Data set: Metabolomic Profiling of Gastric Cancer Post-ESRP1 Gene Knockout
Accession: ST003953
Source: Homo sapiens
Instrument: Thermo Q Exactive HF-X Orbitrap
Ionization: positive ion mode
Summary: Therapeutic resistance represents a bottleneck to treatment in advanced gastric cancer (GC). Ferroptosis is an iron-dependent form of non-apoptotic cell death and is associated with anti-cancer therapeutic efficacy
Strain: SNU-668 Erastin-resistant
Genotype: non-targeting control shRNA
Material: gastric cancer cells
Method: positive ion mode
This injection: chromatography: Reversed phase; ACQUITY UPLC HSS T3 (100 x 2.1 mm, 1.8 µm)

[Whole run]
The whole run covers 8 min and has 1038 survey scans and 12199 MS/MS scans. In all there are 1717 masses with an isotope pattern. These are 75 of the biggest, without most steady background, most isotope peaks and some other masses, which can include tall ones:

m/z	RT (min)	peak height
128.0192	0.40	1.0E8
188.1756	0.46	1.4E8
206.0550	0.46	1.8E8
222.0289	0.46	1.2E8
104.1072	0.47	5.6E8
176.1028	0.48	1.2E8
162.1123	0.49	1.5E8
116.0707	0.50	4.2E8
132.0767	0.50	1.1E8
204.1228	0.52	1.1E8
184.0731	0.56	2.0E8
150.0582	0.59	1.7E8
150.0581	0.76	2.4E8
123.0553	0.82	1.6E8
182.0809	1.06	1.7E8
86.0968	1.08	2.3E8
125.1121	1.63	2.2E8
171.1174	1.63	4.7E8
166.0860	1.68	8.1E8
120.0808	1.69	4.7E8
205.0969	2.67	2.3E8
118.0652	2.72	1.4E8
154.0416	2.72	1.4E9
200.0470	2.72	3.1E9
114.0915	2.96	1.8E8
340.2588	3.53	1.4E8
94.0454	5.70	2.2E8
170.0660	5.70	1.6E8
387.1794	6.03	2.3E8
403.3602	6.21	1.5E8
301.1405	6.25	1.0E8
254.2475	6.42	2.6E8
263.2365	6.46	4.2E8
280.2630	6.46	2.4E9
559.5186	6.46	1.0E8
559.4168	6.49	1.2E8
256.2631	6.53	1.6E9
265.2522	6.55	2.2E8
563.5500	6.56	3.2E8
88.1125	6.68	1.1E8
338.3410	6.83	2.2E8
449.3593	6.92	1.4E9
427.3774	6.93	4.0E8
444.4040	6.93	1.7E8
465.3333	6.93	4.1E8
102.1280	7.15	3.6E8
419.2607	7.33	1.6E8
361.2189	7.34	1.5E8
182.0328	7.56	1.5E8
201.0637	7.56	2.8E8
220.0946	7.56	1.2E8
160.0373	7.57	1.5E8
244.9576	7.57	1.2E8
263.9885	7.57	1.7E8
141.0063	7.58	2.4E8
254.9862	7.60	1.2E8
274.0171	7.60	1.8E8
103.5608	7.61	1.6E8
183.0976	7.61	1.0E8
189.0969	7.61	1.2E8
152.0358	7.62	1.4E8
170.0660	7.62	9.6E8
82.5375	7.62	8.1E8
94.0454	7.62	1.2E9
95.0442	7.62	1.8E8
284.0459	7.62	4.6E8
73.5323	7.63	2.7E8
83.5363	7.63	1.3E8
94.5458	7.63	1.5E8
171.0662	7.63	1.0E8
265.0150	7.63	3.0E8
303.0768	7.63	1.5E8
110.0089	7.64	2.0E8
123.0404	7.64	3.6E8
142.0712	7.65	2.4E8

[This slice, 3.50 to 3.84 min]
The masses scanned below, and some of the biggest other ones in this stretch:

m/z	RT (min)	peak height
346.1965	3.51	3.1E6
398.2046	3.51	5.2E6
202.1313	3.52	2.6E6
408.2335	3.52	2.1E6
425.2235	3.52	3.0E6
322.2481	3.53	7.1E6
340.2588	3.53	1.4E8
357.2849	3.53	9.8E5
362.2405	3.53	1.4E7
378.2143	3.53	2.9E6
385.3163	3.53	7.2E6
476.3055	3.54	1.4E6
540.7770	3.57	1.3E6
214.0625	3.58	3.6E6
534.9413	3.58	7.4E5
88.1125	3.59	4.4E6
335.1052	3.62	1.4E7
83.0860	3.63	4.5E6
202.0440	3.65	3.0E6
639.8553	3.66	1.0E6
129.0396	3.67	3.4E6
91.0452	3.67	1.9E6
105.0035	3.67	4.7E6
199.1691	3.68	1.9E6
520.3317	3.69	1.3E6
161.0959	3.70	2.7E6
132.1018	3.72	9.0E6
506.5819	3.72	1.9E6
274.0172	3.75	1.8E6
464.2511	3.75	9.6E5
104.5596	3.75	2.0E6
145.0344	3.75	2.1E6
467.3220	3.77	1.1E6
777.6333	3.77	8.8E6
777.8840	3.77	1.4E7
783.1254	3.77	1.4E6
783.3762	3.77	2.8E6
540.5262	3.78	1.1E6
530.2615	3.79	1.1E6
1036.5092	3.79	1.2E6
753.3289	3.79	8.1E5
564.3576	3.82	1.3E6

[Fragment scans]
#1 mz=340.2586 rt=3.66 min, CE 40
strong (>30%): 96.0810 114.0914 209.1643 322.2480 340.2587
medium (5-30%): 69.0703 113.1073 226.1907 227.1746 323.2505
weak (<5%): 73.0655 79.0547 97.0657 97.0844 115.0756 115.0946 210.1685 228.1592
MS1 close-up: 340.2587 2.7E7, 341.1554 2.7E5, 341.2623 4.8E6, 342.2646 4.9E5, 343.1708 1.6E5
Likely O=C1CCCCCNC(=O)CCCCCNC(=O)CCCCCN1 (C18H33N3O3, [M+H]+). Likely class: Lactams.
Peak formulas, by exact mass: m/z 340.2587 C18H34N3O3+ (precursor); m/z 322.2480 C18H32N3O2+ (loss of H2O); m/z 228.1592 C12H22NO3+ (loss of C6H12N2); m/z 227.1746 C12H23N2O2+ (loss of C6H11NO); m/z 226.1907 C12H24N3O+ (loss of C6H10O2); m/z 209.1643 C12H21N2O+ (loss of C6H13NO2); m/z 114.0914 C6H12NO+; m/z 113.1073 C6H13N2+; m/z 96.0810 C6H10N+; m/z 79.0547 C6H7+; m/z 69.0703 C5H9+
Possible structures for C18H33N3O3 [M+H]+ (probability): O=C1CCCCCNC(=O)CCCCCNC(=O)CCCCCN1: 0.75; not listed: 0.25

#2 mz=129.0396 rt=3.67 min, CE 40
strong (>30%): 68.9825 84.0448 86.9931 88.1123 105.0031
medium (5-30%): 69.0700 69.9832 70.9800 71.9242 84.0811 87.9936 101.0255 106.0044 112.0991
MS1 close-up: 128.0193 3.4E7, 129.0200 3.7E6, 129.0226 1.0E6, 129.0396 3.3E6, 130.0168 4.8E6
Likely magnesium adduct ion: MgC4H9O3+. The spectrum may be mixed.

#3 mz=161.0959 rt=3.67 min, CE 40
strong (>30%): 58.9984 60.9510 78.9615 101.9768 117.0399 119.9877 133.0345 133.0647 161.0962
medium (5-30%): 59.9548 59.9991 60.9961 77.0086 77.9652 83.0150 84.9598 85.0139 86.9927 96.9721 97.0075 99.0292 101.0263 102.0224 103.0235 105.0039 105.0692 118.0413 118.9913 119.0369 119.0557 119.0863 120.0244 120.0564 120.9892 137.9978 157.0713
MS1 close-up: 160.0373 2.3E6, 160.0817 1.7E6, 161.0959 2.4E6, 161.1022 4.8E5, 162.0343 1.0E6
Best ion formula, uncertain: C11H13O+. Much of the strong signal is not assigned to this ion.

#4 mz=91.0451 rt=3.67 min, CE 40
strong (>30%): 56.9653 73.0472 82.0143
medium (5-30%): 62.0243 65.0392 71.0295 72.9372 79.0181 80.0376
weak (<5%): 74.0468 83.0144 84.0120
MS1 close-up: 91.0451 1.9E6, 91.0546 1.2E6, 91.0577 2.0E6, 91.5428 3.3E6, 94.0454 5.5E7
No formula scored well. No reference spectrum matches. The spectrum may be mixed.

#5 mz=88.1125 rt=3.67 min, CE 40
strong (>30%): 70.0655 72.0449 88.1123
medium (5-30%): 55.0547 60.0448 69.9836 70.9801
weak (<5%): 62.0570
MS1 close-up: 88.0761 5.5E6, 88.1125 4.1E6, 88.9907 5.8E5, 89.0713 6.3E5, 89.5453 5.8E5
No formula scored well. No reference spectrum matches. The spectrum may be mixed.

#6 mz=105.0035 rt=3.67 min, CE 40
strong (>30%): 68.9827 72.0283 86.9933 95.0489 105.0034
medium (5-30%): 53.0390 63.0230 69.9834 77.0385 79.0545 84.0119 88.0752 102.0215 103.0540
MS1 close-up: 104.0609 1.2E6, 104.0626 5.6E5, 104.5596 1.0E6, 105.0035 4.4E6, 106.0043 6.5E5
Mass differences fit H2O to 86.9933, 2 H2O to 68.9827. No formula scored well. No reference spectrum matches.

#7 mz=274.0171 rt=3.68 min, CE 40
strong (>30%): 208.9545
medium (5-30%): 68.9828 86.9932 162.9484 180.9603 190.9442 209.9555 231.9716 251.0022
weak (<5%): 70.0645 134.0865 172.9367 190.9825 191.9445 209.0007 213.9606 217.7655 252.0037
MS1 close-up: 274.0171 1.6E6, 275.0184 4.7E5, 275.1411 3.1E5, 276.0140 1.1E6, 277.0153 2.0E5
Reads as inorganic or metal-containing ion.

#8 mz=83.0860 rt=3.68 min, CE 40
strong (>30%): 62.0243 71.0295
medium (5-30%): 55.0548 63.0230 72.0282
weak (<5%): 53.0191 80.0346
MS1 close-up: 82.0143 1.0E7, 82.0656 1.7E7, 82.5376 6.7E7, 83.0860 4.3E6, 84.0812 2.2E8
Fragments with one fitting formula: 55.0548 C4H7+. No formula scored well. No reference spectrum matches. The spectrum may be mixed.

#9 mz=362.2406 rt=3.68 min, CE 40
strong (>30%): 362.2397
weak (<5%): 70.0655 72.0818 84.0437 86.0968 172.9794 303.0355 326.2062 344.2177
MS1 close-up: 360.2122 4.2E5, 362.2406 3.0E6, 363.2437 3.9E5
Appears at about the same time as scan 1, and together they fit one molecule, C18H33N3O3, as [M+H]+ there and [M+Na]+ here. Likely O=C1CCCCCNC(=O)CCCCCNC(=O)CCCCCN1 (C18H33N3O3, [M+Na]+). Likely class: Lactams. Another ion of the same compound would help confirm this.
Peak formulas, by exact mass: m/z 362.2397 C18H33N3NaO3+ (precursor); m/z 86.0968 C5H12N+; m/z 84.0437 C4H6NO+; m/z 72.0818 C4H10N+; m/z 70.0655 C4H8N+

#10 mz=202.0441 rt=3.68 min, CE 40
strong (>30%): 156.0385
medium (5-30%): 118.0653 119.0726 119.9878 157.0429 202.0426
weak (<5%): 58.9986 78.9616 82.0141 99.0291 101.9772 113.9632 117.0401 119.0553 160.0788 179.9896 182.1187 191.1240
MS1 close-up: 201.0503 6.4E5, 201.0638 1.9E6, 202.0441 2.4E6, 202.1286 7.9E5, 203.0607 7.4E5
Composition C9H11ClNO2+; not identified further. The selected precursor is its M+2 isotope peak.

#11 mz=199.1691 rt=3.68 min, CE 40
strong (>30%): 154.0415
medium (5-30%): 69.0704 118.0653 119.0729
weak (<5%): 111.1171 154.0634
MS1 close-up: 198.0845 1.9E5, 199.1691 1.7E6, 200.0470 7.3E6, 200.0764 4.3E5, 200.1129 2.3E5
Best ion formula, uncertain: C12H23O2+. The call may need more than this one scan. Much of the strong signal is not assigned to this ion.

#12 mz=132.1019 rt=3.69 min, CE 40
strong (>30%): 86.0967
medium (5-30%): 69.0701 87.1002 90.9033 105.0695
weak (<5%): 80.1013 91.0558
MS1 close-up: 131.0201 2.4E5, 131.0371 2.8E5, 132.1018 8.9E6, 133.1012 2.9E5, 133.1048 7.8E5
Likely formula C6H13NO2 ([M+H]+, ion C6H14NO2+). Likely class: Carboxylic acids and derivatives. This scan alone may not settle the call.
Peak formulas, by exact mass: m/z 86.0967 C5H12N+ (loss of CH2O2); m/z 69.0701 C5H9+ (loss of CH5NO2)
Possible structures for C6H13NO2 [M+H]+ (probability): Leucine, CC(C)CC(N)C(=O)O: 0.31; Norleucine, CCCCC(N)C(=O)O: 0.10; Isoleucine, CCC(C)C(N)C(=O)O: 0.03; not listed: 0.56

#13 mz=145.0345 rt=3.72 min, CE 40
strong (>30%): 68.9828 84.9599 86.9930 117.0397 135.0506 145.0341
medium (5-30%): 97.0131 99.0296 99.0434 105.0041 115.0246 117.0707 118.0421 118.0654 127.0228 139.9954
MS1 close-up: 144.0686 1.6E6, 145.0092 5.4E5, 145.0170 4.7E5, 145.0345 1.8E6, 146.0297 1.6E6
Likely magnesium adduct ion: MgC4H9O4+. The spectrum may be mixed.

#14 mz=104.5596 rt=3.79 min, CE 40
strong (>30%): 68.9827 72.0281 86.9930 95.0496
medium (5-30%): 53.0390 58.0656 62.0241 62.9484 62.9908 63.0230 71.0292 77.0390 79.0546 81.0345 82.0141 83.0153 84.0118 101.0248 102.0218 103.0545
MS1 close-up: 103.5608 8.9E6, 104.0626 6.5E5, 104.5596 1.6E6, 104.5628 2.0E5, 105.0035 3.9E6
No formula scored well. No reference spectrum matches. The spectrum may be mixed.

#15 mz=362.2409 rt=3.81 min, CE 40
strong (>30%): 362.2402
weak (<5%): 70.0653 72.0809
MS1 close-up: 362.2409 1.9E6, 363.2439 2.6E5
Elutes with scan 1, and the two masses fit one molecule, C18H33N3O3, as [M+H]+ there and [M+Na]+ here. Likely O=C1CCCCCNC(=O)CCCCCNC(=O)CCCCCN1 (C18H33N3O3, [M+Na]+). Likely class: Lactams. Another ion of the same compound would help confirm this.
Peak formulas, by exact mass: m/z 362.2402 C18H33N3NaO3+ (precursor); m/z 72.0809 C4H10N+; m/z 70.0653 C4H8N+

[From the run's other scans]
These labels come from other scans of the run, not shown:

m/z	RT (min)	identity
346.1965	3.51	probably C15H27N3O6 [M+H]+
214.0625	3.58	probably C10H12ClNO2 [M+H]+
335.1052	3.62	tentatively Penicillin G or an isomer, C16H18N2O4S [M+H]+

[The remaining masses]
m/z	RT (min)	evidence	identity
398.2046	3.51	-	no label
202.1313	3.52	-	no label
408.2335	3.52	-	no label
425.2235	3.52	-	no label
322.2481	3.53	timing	probably [M+H-H2O]+ of the molecule that gives 340.2588 (likely O=C1CCCCCNC(=O)CCCCCNC(=O)CCCCCN1), usually a lab contaminant
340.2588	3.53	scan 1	likely O=C1CCCCCNC(=O)CCCCCNC(=O)CCCCCN1, C18H33N3O3 [M+H]+, usually a lab contaminant
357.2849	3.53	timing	probably [M+NH4]+ of the molecule that gives 340.2588 (likely O=C1CCCCCNC(=O)CCCCCNC(=O)CCCCCN1), usually a lab contaminant
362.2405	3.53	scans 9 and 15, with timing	probably [M+Na]+ of the molecule that gives 340.2588 (likely O=C1CCCCCNC(=O)CCCCCNC(=O)CCCCCN1), usually a lab contaminant
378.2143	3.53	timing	probably [M+K]+ of the molecule that gives 340.2588 (likely O=C1CCCCCNC(=O)CCCCCNC(=O)CCCCCN1), usually a lab contaminant
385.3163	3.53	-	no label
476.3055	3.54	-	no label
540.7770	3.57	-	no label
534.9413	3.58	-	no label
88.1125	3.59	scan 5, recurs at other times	no label (perhaps background, or a peak's tail)
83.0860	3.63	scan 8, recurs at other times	no label (perhaps background, or a peak's tail)
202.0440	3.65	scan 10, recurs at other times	perhaps an isotope peak of C9H11ClNO2+ (perhaps background, or a peak's tail)
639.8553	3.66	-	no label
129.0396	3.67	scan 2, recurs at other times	probably a magnesium adduct ion (perhaps background, or a peak's tail)
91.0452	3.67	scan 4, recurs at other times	no label (perhaps background, or a peak's tail)
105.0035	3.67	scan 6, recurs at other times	no label (perhaps background, or a peak's tail)
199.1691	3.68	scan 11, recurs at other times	tentatively C12H23O2+ (the spectrum may be mixed) (perhaps background, or a peak's tail)
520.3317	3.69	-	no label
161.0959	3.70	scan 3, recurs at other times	tentatively C11H13O+ (the spectrum may be mixed) (perhaps background, or a peak's tail)
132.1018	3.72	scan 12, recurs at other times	probably C6H13NO2 [M+H]+ (perhaps background, or a peak's tail)
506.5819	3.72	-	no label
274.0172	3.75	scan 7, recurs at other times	probably an inorganic or metal-containing ion (perhaps background, or a peak's tail)
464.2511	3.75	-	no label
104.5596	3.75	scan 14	no label
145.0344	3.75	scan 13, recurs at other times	probably a magnesium adduct ion (perhaps background, or a peak's tail)
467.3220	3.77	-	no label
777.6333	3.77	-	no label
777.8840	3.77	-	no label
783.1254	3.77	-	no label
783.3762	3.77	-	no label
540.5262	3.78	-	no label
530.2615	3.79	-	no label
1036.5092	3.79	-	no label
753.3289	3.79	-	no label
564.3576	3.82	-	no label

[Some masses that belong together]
- At 3.53 min, 5 masses probably come from one molecule, likely O=C1CCCCCNC(=O)CCCCCNC(=O)CCCCCN1 (C18H33N3O3), usually a lab contaminant: 340.2588 [M+H]+, 362.2405 [M+Na]+, 357.2849 [M+NH4]+, 378.2143 [M+K]+ and 322.2481 [M+H-H2O]+.